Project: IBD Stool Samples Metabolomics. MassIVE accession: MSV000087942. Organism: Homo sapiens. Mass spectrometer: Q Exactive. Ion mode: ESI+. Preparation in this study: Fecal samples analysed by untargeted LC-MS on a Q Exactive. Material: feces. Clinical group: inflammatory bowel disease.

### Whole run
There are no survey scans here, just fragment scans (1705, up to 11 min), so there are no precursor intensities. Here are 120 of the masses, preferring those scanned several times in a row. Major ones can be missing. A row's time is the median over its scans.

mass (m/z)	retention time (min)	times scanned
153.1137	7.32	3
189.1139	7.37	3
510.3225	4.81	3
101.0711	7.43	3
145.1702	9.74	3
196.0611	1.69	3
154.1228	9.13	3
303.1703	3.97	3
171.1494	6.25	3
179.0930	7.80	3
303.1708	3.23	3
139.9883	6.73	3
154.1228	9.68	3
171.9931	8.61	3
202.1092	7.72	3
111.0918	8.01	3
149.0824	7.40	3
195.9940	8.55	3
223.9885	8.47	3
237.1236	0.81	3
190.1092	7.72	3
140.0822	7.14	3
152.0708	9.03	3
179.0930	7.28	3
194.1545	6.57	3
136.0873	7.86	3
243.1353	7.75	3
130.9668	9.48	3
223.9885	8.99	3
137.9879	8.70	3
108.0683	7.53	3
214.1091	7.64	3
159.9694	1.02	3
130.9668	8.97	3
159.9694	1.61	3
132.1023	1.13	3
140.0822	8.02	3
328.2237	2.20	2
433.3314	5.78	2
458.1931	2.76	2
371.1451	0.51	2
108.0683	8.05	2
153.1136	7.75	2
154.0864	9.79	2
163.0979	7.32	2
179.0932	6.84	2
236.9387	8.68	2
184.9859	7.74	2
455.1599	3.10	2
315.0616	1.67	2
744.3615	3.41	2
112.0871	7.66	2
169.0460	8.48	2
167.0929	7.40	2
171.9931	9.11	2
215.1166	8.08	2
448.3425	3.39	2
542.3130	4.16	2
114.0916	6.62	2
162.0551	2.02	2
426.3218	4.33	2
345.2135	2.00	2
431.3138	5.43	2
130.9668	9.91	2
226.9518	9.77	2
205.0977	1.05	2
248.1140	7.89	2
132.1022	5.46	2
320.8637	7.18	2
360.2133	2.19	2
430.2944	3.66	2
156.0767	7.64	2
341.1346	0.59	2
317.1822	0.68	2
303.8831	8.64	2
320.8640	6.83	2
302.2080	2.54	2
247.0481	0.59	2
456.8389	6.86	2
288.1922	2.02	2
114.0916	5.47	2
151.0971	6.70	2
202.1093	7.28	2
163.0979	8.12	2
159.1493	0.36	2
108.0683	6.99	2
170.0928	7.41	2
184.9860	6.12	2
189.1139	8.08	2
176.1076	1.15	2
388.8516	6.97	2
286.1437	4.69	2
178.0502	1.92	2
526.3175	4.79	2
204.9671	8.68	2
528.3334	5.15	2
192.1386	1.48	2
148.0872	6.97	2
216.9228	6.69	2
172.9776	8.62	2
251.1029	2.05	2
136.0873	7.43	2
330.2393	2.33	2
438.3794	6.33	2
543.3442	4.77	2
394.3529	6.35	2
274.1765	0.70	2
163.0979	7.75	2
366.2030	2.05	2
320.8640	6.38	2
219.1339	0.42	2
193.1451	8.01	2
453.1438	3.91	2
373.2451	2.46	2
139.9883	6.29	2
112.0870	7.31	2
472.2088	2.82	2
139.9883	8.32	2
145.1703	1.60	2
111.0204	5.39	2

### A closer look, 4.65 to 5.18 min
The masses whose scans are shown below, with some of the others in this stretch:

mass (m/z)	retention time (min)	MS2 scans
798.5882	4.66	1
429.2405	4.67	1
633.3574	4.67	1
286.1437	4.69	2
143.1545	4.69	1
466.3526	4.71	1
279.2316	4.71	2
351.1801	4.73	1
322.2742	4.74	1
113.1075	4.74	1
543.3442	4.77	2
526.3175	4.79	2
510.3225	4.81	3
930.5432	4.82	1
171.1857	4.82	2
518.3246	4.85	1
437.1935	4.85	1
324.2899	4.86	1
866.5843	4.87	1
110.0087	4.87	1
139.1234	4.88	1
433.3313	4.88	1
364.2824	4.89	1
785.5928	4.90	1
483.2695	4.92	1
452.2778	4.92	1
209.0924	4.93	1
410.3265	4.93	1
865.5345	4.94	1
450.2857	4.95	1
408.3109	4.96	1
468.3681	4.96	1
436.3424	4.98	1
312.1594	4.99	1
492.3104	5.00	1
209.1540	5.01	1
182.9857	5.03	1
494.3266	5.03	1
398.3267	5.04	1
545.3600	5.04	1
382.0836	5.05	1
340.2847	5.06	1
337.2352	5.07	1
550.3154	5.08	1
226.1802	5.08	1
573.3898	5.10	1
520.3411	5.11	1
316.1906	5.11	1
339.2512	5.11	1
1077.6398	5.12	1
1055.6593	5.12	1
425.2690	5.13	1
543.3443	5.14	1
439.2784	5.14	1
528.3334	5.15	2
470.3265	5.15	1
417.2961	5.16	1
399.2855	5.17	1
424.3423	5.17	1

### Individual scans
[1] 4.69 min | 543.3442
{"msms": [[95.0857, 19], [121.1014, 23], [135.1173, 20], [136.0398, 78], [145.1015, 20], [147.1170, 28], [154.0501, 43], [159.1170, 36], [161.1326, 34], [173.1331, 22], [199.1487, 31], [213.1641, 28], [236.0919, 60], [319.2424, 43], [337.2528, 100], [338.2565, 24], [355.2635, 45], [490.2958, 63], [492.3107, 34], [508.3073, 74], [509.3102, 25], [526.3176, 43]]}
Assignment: Mass differences fit NH3 to 526.3176, H2O + NH3 to 508.3073. Fragments with one fitting formula: 173.1331 C13H17+, 161.1326 C12H17+, 159.1170 C12H15+, 154.0501 C7H8NO3+, 147.1170 C11H15+, 145.1015 C11H13+, 135.1173 C10H15+, 121.1014 C9H13+, 95.0857 C7H11+. Tentative formulas, best first: C31H47N2O6+, score 0.49. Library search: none.

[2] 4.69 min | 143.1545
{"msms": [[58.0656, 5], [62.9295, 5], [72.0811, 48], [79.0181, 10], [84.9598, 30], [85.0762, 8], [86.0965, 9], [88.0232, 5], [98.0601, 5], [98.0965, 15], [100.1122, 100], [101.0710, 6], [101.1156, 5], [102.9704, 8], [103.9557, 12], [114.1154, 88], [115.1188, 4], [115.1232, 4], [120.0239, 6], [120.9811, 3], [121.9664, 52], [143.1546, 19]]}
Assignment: Ion C8H19N2+, likely [M+H]+ of C8H18N2; structure open.
Peak assignments: m/z 143.1546 C8H19N2+ precursor; m/z 100.1122 C6H14N+ (loss of C2H5N); m/z 98.0965 C6H12N+ (loss of C2H7N); m/z 86.0965 C5H12N+ (loss of C3H7N); m/z 85.0762 C4H9N2+ (loss of C4H10); m/z 72.0811 C4H10N+ (loss of C4H9N); m/z 58.0656 C3H8N+ (loss of C5H11N)

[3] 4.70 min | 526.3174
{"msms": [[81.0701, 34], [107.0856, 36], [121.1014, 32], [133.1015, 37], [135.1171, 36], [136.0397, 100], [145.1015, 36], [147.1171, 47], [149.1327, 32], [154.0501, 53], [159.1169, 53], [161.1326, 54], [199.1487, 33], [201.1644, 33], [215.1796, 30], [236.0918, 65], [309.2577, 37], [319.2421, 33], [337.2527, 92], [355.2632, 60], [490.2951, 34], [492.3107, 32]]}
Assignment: Best ion formula, uncertain: C31H44NO6+. A better scan would help confirm this.
Peak assignments: m/z 490.2951 C31H40NO4+ (loss of 2 H2O); m/z 355.2632 C24H35O2+; m/z 337.2527 C24H33O+; m/z 319.2421 C24H31+; m/z 309.2577 C23H33+; m/z 236.0918 C12H14NO4+; m/z 215.1796 C16H23+; m/z 201.1644 C15H21+; m/z 199.1487 C15H19+; m/z 161.1326 C12H17+; m/z 159.1169 C12H15+; m/z 154.0501 C7H8NO3+; m/z 149.1327 C11H17+; m/z 147.1171 C11H15+; m/z 145.1015 C11H13+; m/z 136.0397 C7H6NO2+; m/z 135.1171 C10H15+; m/z 133.1015 C10H13+; m/z 121.1014 C9H13+; m/z 107.0856 C8H11+; m/z 81.0701 C6H9+

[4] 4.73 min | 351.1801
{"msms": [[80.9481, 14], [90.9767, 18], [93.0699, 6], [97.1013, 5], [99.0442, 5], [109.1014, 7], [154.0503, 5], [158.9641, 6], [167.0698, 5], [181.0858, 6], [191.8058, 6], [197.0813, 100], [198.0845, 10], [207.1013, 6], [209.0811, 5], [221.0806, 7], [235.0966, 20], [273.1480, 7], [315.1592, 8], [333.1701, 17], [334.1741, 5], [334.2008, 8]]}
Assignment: Best ion formula, uncertain: C19H27O6+.
Peak assignments: m/z 333.1701 C19H25O5+ (loss of H2O); m/z 315.1592 C19H23O4+ (loss of 2 H2O); m/z 273.1480 C17H21O3+ (loss of C2H6O3); m/z 235.0966 C13H15O4+; m/z 221.0806 C12H13O4+; m/z 209.0811 C11H13O4+; m/z 207.1013 C12H15O3+; m/z 197.0813 C10H13O4+; m/z 181.0858 C10H13O3+; m/z 167.0698 C9H11O3+; m/z 109.1014 C8H13+; m/z 99.0442 C5H7O2+; m/z 97.1013 C7H13+; m/z 93.0699 C7H9+

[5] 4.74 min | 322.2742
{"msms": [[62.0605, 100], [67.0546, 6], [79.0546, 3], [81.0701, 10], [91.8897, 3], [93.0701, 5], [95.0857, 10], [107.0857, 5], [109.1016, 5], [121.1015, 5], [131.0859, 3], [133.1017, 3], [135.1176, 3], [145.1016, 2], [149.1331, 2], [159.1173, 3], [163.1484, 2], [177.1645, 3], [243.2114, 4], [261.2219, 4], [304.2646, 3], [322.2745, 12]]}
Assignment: Tentatively the lipid NAE 18:3 (C20H35NO2, [M+H]+).
Peak assignments: m/z 322.2745 C20H36NO2+ precursor; m/z 243.2114 C18H27+; m/z 121.1015 C9H13+; m/z 109.1016 C8H13+; m/z 107.0857 C8H11+; m/z 95.0857 C7H11+; m/z 93.0701 C7H9+; m/z 81.0701 C6H9+; m/z 67.0546 C5H7+; m/z 62.0605 C2H8NO+

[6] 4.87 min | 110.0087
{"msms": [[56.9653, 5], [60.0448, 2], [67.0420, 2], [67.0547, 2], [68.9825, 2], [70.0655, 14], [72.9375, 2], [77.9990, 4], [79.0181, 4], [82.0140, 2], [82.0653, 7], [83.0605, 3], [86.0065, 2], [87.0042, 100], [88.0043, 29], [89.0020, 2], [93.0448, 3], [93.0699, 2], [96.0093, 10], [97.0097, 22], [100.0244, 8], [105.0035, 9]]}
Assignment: Probably not a sample metabolite as such: magnesium adduct ion, MgC3H4NO2+.

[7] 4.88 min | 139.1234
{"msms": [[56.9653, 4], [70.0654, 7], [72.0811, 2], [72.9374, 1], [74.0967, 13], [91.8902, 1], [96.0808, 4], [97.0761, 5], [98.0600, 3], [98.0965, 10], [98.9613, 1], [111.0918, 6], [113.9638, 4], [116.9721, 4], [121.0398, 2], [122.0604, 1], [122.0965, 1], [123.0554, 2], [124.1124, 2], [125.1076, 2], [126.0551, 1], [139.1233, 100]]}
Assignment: Best ion formula, uncertain: C8H15N2+. A better scan would help confirm this.
Peak assignments: m/z 139.1233 C8H15N2+ precursor; m/z 125.1076 C7H13N2+ (loss of CH2); m/z 122.0965 C8H12N+ (loss of NH3); m/z 111.0918 C6H11N2+ (loss of C2H4); m/z 98.0965 C6H12N+ (loss of C2H3N); m/z 97.0761 C5H9N2+ (loss of C3H6); m/z 96.0808 C6H10N+ (loss of C2H5N); m/z 74.0967 C4H12N+ (loss of C4H3N); m/z 72.0811 C4H10N+ (loss of C4H5N); m/z 70.0654 C4H8N+ (loss of C4H7N)

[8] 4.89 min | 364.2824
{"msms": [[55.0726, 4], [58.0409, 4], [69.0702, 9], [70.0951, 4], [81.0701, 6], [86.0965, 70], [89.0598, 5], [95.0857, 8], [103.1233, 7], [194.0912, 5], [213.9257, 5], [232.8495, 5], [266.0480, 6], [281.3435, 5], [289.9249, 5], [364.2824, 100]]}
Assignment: Tentatively the lipid NAE 18:1;O (C20H39NO3, [M+Na]+). Another ion of the same compound would help confirm this.
Peak assignments: m/z 364.2824 C20H39NNaO3+ precursor; m/z 95.0857 C7H11+; m/z 86.0965 C5H12N+; m/z 81.0701 C6H9+; m/z 69.0702 C5H9+

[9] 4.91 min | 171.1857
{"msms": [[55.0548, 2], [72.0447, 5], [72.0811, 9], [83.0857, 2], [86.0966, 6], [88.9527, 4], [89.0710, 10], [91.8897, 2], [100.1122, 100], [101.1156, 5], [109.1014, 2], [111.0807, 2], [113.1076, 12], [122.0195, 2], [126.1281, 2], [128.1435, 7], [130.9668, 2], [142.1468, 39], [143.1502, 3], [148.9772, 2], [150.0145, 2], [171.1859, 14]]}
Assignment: Ion C10H23N2+, likely [M+H]+ of C10H22N2; structure open.
Peak assignments: m/z 171.1859 C10H23N2+ precursor; m/z 128.1435 C8H18N+ (loss of C2H5N); m/z 113.1076 C6H13N2+ (loss of C4H10); m/z 100.1122 C6H14N+ (loss of C4H9N); m/z 86.0966 C5H12N+ (loss of C5H11N); m/z 72.0811 C4H10N+ (loss of C6H13N)
Structure candidates for C10H22N2 [M+H]+, most likely first: N,N,N',N'-tetraethylethene-1,2-diamine, CCN(C=CN(CC)CC)CC 17%; none of these 83%

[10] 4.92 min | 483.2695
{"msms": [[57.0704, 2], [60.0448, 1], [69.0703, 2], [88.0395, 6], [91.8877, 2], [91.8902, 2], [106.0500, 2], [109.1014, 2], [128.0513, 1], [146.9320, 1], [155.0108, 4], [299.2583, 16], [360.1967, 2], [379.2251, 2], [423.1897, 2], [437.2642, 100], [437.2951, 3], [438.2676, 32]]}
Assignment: Mass differences fit CH2O2 to 437.2642. Fragments with one fitting formula: 88.0395 C3H6NO2+. Formula: undetermined. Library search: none.

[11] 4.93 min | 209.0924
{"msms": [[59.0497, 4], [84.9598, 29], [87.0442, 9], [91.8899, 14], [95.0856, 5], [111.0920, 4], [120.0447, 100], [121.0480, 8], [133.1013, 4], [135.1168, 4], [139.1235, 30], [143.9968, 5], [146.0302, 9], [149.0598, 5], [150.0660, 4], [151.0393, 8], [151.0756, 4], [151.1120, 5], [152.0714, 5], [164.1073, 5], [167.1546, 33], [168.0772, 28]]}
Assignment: Best ion formula, uncertain: C10H13N2O3+.

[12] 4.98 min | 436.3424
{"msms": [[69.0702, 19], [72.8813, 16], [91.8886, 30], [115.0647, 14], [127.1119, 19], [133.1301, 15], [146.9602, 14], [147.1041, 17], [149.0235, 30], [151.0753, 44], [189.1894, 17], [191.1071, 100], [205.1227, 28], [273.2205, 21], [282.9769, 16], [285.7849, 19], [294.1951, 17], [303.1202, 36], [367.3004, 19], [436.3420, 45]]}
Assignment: Best ion formula, uncertain: C26H46NO4+.
Peak assignments: m/z 436.3420 C26H46NO4+ precursor; m/z 205.1227 C13H17O2+; m/z 191.1071 C12H15O2+; m/z 151.0753 C9H11O2+; m/z 149.0235 C8H5O3+; m/z 147.1041 C10H13N+•; m/z 127.1119 C8H15O+; m/z 69.0702 C5H9+

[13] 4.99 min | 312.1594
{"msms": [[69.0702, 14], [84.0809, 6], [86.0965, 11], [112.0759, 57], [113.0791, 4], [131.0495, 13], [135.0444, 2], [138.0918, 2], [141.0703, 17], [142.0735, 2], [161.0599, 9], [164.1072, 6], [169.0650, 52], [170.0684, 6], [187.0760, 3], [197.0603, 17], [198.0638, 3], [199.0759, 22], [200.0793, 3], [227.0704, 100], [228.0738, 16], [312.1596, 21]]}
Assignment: [M+H]+ of C19H21NO3, probably Piperettine, O=C(C=CC=CC=Cc1ccc2c(c1)OCO2)N1CCCCC1. Class: Benzodioxoles.
Peak assignments: m/z 312.1596 C19H22NO3+ precursor; m/z 227.0704 C14H11O3+ (loss of C5H11N); m/z 199.0759 C13H11O2+; m/z 197.0603 C13H9O2+; m/z 169.0650 C12H9O+; m/z 164.1072 C10H14NO+; m/z 161.0599 C10H9O2+; m/z 141.0703 C11H9+; m/z 131.0495 C9H7O+; m/z 112.0759 C6H10NO+; m/z 86.0965 C5H12N+; m/z 84.0809 C5H10N+ tetrahydropyridinium (piperidine type); m/z 69.0702 C5H9+
Structure candidates for C19H21NO3 [M+H]+, most likely first: Piperettine, O=C(C=CC=CC=Cc1ccc2c(c1)OCO2)N1CCCCC1 72%; none of these 28%

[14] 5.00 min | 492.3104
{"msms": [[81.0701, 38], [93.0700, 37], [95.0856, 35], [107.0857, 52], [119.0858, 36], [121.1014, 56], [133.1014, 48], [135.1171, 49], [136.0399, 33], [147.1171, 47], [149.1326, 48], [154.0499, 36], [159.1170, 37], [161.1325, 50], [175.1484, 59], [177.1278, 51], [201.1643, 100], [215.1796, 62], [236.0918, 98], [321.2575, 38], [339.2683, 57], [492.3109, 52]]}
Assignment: Ion C31H42NO4+, likely [M+H-2H2O]+ of C31H45NO6; structure open.
Peak assignments: m/z 492.3109 C31H42NO4+ precursor; m/z 339.2683 C24H35O+; m/z 321.2575 C24H33+; m/z 236.0918 C12H14NO4+; m/z 215.1796 C16H23+; m/z 201.1643 C15H21+; m/z 177.1278 C12H17O+; m/z 175.1484 C13H19+; m/z 161.1325 C12H17+; m/z 159.1170 C12H15+; m/z 154.0499 C7H8NO3+; m/z 149.1326 C11H17+; m/z 147.1171 C11H15+; m/z 136.0399 C7H6NO2+; m/z 135.1171 C10H15+; m/z 133.1014 C10H13+; m/z 121.1014 C9H13+; m/z 119.0858 C9H11+; m/z 107.0857 C8H11+; m/z 95.0856 C7H11+; m/z 93.0700 C7H9+; m/z 81.0701 C6H9+
Structure candidates for C31H45NO6 [M+H-2H2O]+, most likely first: CC(CCC(=O)Nc1ccc(O)c(C(=O)O)c1)C1CCC2C3CCC4CC(O)CCC4(C)C3CC(O)C12C (in silico) 12%; CC(CCC(=O)Nc1ccc(O)c(C(=O)O)c1)C1CCC2C3C(O)CC4CC(O)CCC4(C)C3CCC12C 5%; none of these 83%

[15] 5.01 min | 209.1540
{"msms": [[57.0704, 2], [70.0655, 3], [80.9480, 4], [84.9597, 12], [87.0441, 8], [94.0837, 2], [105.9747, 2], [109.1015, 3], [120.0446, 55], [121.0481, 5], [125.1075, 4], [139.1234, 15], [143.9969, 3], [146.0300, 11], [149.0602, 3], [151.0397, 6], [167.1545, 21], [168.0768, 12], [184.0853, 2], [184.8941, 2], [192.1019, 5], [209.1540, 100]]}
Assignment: Best ion formula, uncertain: C13H21O2+. A better scan would help confirm this. Some main peaks are unassigned, so the spectrum may be mixed.

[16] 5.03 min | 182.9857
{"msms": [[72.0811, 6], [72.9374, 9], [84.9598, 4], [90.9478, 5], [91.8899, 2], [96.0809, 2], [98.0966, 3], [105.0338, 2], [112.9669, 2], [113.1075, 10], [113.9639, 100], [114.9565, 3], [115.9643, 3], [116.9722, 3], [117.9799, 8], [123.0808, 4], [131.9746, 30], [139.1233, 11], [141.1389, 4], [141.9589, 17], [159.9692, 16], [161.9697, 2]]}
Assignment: Reads as inorganic or metal-containing ion.

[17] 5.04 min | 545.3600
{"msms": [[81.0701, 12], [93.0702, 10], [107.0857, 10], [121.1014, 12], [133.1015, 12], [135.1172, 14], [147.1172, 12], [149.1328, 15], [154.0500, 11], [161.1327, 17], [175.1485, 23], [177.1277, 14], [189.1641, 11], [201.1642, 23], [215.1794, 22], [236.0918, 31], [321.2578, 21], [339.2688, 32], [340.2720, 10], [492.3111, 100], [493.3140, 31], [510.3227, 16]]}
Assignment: Comes out with scan 14, and the two masses fit one molecule, C31H45NO6, as [M+H-2H2O]+ there and [M+NH4]+ here. [M+NH4]+ of C31H45NO6; a weak lead is CC(CCC(=O)Nc1ccc(O)c(C(=O)O)c1)C1CCC2C3C(O)CC4CC(O)CCC4(C)C3CCC12C or something close to it.
Peak assignments: m/z 510.3227 C31H44NO5+ (loss of H2O + NH3); m/z 492.3111 C31H42NO4+ (loss of 2 H2O + NH3); m/z 339.2688 C24H35O+; m/z 321.2578 C24H33+; m/z 236.0918 C12H14NO4+; m/z 215.1794 C16H23+; m/z 201.1642 C15H21+; m/z 189.1641 C14H21+; m/z 177.1277 C12H17O+; m/z 175.1485 C13H19+; m/z 161.1327 C12H17+; m/z 154.0500 C7H8NO3+; m/z 149.1328 C11H17+; m/z 147.1172 C11H15+; m/z 135.1172 C10H15+; m/z 133.1015 C10H13+; m/z 121.1014 C9H13+; m/z 107.0857 C8H11+; m/z 93.0702 C7H9+; m/z 81.0701 C6H9+
Structure candidates for C31H45NO6 [M+NH4]+, most likely first: CC(CCC(=O)Nc1ccc(O)c(C(=O)O)c1)C1CCC2C3C(O)CC4CC(O)CCC4(C)C3CCC12C 39%; none of these 61%

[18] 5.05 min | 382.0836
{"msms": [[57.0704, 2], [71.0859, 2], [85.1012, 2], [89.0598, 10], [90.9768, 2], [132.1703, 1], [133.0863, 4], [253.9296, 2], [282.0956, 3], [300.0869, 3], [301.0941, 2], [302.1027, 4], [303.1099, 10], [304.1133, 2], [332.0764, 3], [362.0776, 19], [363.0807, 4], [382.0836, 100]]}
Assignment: [M+H]+ of C17H14F3N3O2S, probably celecoxib, Cc1ccc(-c2cc(C(F)(F)F)nn2-c2ccc(S(N)(=O)=O)cc2)cc1. Class: Azoles.
Peak assignments: m/z 382.0836 C17H15F3N3O2S+ precursor; m/z 362.0776 C17H14F2N3O2S+ (loss of HF); m/z 332.0764 C17H11F3N2O2+•; m/z 303.1099 C17H14F3N2+ (loss of HNO2S); m/z 302.1027 C17H13F3N2+•; m/z 300.0869 C17H11F3N2+•; m/z 71.0859 C5H11+; m/z 57.0704 C4H9+
Structure candidates for C17H14F3N3O2S [M+H]+, most likely first: celecoxib, Cc1ccc(-c2cc(C(F)(F)F)nn2-c2ccc(S(N)(=O)=O)cc2)cc1 75%; Cc1cccc(-c2cc(C(F)(F)F)nn2-c2ccc(S(N)(=O)=O)cc2)c1 4%; none of these 21%

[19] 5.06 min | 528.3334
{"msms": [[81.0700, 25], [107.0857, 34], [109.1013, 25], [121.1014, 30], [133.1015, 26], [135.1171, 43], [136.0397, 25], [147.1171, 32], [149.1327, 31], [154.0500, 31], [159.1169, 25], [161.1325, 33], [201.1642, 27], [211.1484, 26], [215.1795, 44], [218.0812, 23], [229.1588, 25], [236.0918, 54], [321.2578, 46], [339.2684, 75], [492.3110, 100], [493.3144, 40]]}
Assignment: Ion C31H46NO6+, likely [M+H]+ of C31H45NO6; structure open.
Peak assignments: m/z 492.3110 C31H42NO4+ (loss of 2 H2O); m/z 339.2684 C24H35O+; m/z 321.2578 C24H33+; m/z 236.0918 C12H14NO4+; m/z 229.1588 C16H21O+; m/z 218.0812 C12H12NO3+; m/z 215.1795 C16H23+; m/z 211.1484 C16H19+; m/z 201.1642 C15H21+; m/z 161.1325 C12H17+; m/z 159.1169 C12H15+; m/z 154.0500 C7H8NO3+; m/z 149.1327 C11H17+; m/z 147.1171 C11H15+; m/z 136.0397 C7H6NO2+; m/z 135.1171 C10H15+; m/z 133.1015 C10H13+; m/z 121.1014 C9H13+; m/z 109.1013 C8H13+; m/z 107.0857 C8H11+; m/z 81.0700 C6H9+
Structure candidates for C31H45NO6 [M+H]+, most likely first: CC(CCC(=O)Nc1ccc(O)c(C(=O)O)c1)C1CCC2C3CCC4CC(O)CCC4(C)C3CC(O)C12C (in silico) 15%; CC(CCC(=O)Nc1ccc(O)c(C(=O)O)c1)C1CCC2C3C(O)CC4CC(O)CCC4(C)C3CCC12C 6%; none of these 79%

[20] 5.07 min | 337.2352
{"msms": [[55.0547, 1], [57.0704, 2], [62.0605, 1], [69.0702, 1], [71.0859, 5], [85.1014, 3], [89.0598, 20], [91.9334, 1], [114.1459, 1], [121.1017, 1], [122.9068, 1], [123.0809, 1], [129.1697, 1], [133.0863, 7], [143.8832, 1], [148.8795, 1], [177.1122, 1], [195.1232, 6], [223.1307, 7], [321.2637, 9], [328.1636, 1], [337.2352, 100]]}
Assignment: Best ion formula, uncertain: C18H34NaO4+. A better scan would help confirm this.
Peak assignments: m/z 337.2352 C18H34NaO4+ precursor; m/z 223.1307 C11H20NaO3+; m/z 123.0809 C8H11O+; m/z 121.1017 C9H13+; m/z 85.1014 C6H13+; m/z 71.0859 C5H11+; m/z 69.0702 C5H9+; m/z 57.0704 C4H9+; m/z 55.0547 C4H7+

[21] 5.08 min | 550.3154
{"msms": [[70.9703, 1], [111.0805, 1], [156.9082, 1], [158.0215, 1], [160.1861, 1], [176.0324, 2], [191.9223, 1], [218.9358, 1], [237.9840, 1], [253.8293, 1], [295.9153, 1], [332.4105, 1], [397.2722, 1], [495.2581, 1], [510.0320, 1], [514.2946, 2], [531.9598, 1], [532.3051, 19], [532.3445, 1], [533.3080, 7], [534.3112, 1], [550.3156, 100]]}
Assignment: Elutes with scan 17, and together they fit one molecule, C31H45NO6, as [M+NH4]+ there and [M+Na]+ here. The ion is then C31H45NNaO6+.
Peak assignments: m/z 550.3156 C31H45NNaO6+ precursor; m/z 532.3051 C31H43NNaO5+ (loss of H2O); m/z 397.2722 C24H38NaO3+; m/z 176.0324 C7H7NNaO3+; m/z 158.0215 C7H5NNaO2+

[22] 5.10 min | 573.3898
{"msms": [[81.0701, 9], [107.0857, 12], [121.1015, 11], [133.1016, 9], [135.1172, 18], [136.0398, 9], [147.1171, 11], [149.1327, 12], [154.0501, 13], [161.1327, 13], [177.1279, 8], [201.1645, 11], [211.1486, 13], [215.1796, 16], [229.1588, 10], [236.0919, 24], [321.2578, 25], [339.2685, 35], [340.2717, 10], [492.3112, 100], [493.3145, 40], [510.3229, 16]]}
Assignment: Ion C33H53N2O6+, likely [M+NH4]+ of C33H49NO6; structure open.
Peak assignments: m/z 510.3229 C31H44NO5+; m/z 492.3112 C31H42NO4+; m/z 339.2685 C24H35O+; m/z 321.2578 C24H33+; m/z 236.0919 C12H14NO4+; m/z 229.1588 C16H21O+; m/z 215.1796 C16H23+; m/z 211.1486 C16H19+; m/z 201.1645 C15H21+; m/z 177.1279 C12H17O+; m/z 161.1327 C12H17+; m/z 154.0501 C7H8NO3+; m/z 149.1327 C11H17+; m/z 147.1171 C11H15+; m/z 136.0398 C7H6NO2+; m/z 135.1172 C10H15+; m/z 133.1016 C10H13+; m/z 121.1015 C9H13+; m/z 107.0857 C8H11+; m/z 81.0701 C6H9+

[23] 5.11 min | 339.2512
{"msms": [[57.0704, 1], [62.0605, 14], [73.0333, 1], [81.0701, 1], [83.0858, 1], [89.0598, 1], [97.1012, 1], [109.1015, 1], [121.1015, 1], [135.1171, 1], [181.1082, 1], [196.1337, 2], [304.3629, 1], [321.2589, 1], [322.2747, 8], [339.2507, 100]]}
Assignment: The ion is C18H36NaO4+.

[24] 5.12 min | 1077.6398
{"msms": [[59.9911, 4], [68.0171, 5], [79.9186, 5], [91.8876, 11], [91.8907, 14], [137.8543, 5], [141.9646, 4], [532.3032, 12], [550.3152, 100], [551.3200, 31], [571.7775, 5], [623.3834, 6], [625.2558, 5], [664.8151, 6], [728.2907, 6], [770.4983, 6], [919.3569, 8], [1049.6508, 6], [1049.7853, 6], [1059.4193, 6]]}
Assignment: Appears at about the same time as scan 17, and the two masses fit one molecule, C31H45NO6, as [M+NH4]+ there and [2M+Na]+ here. So this ion is probably C62H90N2NaO12+.

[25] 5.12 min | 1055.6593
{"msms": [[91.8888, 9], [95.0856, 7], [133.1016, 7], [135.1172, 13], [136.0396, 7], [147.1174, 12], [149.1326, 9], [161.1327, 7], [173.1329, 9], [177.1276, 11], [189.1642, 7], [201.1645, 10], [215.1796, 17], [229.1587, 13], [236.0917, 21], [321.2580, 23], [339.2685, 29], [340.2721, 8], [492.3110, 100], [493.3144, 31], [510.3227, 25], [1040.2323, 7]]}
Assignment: Appears at about the same time as scan 17, and together they fit one molecule, C31H45NO6, as [M+NH4]+ there and [2M+H]+ here. So this ion is probably C62H91N2O12+.
Peak assignments: m/z 510.3227 C31H44NO5+; m/z 492.3110 C31H42NO4+; m/z 339.2685 C24H35O+; m/z 321.2580 C24H33+; m/z 236.0917 C12H14NO4+; m/z 229.1587 C16H21O+; m/z 215.1796 C16H23+; m/z 201.1645 C15H21+; m/z 189.1642 C14H21+; m/z 177.1276 C12H17O+; m/z 173.1329 C13H17+; m/z 161.1327 C12H17+; m/z 149.1326 C11H17+; m/z 147.1174 C11H15+; m/z 136.0396 C7H6NO2+; m/z 135.1172 C10H15+; m/z 133.1016 C10H13+; m/z 95.0856 C7H11+
Structure candidates for C31H45NO6 [2M+H]+, most likely first: CC(CCC(=O)Nc1ccc(O)c(C(=O)O)c1)C1CCC2C3CCC4CC(O)CCC4(C)C3CC(O)C12C (in silico) 12%; CC(CCC(=O)Nc1ccc(O)c(C(=O)O)c1)C1CCC2C3C(O)CC4CC(O)CCC4(C)C3CCC12C 6%; CC(CCC(=O)c1ccc(O)c(C(=O)O)c1N)C1CCC2C3C(O)CC4CC(O)CCC4(C)C3CCC12C 4%; none of these 78%

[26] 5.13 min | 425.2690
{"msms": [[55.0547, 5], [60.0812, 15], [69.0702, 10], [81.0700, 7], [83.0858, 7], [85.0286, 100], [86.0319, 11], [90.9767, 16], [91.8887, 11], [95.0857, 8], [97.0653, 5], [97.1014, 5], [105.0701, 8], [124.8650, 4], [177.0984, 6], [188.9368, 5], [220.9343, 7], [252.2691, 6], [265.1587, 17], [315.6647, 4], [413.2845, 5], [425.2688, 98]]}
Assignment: Best ion formula, uncertain: C27H37O4+.
Peak assignments: m/z 425.2688 C27H37O4+ precursor; m/z 265.1587 C19H21O+; m/z 105.0701 C8H9+; m/z 97.1014 C7H13+; m/z 97.0653 C6H9O+; m/z 95.0857 C7H11+; m/z 85.0286 C4H5O2+; m/z 83.0858 C6H11+; m/z 81.0700 C6H9+; m/z 69.0702 C5H9+; m/z 55.0547 C4H7+

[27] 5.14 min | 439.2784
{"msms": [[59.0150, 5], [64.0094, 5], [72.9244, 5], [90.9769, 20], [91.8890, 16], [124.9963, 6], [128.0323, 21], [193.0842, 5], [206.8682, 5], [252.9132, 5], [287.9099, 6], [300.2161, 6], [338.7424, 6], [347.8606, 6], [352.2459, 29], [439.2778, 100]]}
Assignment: The ion is C21H40N2NaO6+. A better scan would help confirm this.

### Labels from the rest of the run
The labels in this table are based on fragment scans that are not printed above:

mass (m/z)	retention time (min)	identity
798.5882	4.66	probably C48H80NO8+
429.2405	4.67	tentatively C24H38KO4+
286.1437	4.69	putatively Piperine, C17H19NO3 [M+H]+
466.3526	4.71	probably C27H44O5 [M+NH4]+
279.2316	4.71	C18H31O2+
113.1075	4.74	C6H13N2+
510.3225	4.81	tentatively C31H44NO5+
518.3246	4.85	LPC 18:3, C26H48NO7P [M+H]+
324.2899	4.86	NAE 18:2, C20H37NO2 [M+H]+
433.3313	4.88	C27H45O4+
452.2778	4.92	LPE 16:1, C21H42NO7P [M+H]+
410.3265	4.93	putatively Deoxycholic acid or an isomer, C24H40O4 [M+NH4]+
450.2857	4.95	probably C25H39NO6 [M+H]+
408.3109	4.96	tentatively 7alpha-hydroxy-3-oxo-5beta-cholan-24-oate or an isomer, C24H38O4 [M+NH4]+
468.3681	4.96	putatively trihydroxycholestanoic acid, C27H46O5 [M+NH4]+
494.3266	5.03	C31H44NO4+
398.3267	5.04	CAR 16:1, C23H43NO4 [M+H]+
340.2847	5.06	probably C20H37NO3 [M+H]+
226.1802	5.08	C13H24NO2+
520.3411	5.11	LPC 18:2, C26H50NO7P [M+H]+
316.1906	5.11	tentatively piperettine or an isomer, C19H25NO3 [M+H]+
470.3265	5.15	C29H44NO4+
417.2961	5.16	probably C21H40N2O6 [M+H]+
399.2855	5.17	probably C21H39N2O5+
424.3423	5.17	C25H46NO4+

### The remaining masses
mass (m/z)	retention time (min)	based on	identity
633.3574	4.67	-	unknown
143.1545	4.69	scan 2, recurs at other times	probably C8H18N2 [M+H]+ (perhaps background, or a peak's tail)
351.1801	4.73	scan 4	tentatively C19H27O6+
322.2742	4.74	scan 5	tentatively NAE 18:3, C20H35NO2 [M+H]+
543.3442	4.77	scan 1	unknown
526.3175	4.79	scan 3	tentatively C31H44NO6+
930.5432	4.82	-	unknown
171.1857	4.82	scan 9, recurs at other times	probably C10H22N2 [M+H]+ (perhaps background, or a peak's tail)
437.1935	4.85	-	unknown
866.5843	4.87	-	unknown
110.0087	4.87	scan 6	probably a magnesium adduct ion
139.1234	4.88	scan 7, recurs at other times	tentatively C8H15N2+ (perhaps background, or a peak's tail)
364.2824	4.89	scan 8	tentatively NAE 18:1;O, C20H39NO3 [M+Na]+
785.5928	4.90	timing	probably [2M+H]+ of the molecule that gives 410.3265 (putatively Deoxycholic acid or an isomer)
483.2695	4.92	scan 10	unknown
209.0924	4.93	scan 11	tentatively C10H13N2O3+
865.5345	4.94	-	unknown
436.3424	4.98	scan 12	tentatively C26H46NO4+
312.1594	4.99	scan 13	likely Piperettine, C19H21NO3 [M+H]+
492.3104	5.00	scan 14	probably C31H45NO6 [M+H-2H2O]+
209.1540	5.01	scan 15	tentatively C13H21O2+ (the spectrum may be mixed)
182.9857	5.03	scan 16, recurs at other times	probably an inorganic or metal-containing ion (perhaps background, or a peak's tail)
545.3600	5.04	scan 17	tentatively CC(CCC(=O)Nc1ccc(O)c(C(=O)O)c1)C1CCC2C3C(O)CC4CC(O)CCC4(C)C3CCC12C or an isomer, C31H45NO6 [M+NH4]+
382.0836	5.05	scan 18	likely celecoxib, C17H14F3N3O2S [M+H]+
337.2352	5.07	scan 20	tentatively C18H34NaO4+
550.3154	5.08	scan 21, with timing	probably [M+Na]+ of the molecule that gives 545.3600 (C31H45NO6)
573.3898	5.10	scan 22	probably C33H49NO6 [M+NH4]+
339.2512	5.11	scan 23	probably C18H36NaO4+
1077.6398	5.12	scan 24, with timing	probably [2M+Na]+ of the molecule that gives 545.3600 (C31H45NO6)
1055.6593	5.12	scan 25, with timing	probably [2M+H]+ of the molecule that gives 545.3600 (C31H45NO6)
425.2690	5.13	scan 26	tentatively C27H37O4+
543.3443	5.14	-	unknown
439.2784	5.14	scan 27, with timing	probably [M+Na]+ of the molecule that gives 417.2961 (C21H40N2O6)
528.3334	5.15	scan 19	probably C31H45NO6 [M+H]+

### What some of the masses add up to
- At 4.93 min, 2 masses probably come from one molecule, putatively Deoxycholic acid or an isomer (C24H40O4): 410.3265 [M+NH4]+ and 785.5928 [2M+H]+.
- At 5.04 min, 4 masses probably come from one molecule, tentatively CC(CCC(=O)Nc1ccc(O)c(C(=O)O)c1)C1CCC2C3C(O)CC4CC(O)CCC4(C)C3CCC12C or an isomer (C31H45NO6): 545.3600 [M+NH4]+, 550.3154 [M+Na]+, 1055.6593 [2M+H]+ and 1077.6398 [2M+Na]+.
- At 5.16 min, 2 masses probably come from one molecule, C21H40N2O6: 417.2961 [M+H]+ and 439.2784 [M+Na]+.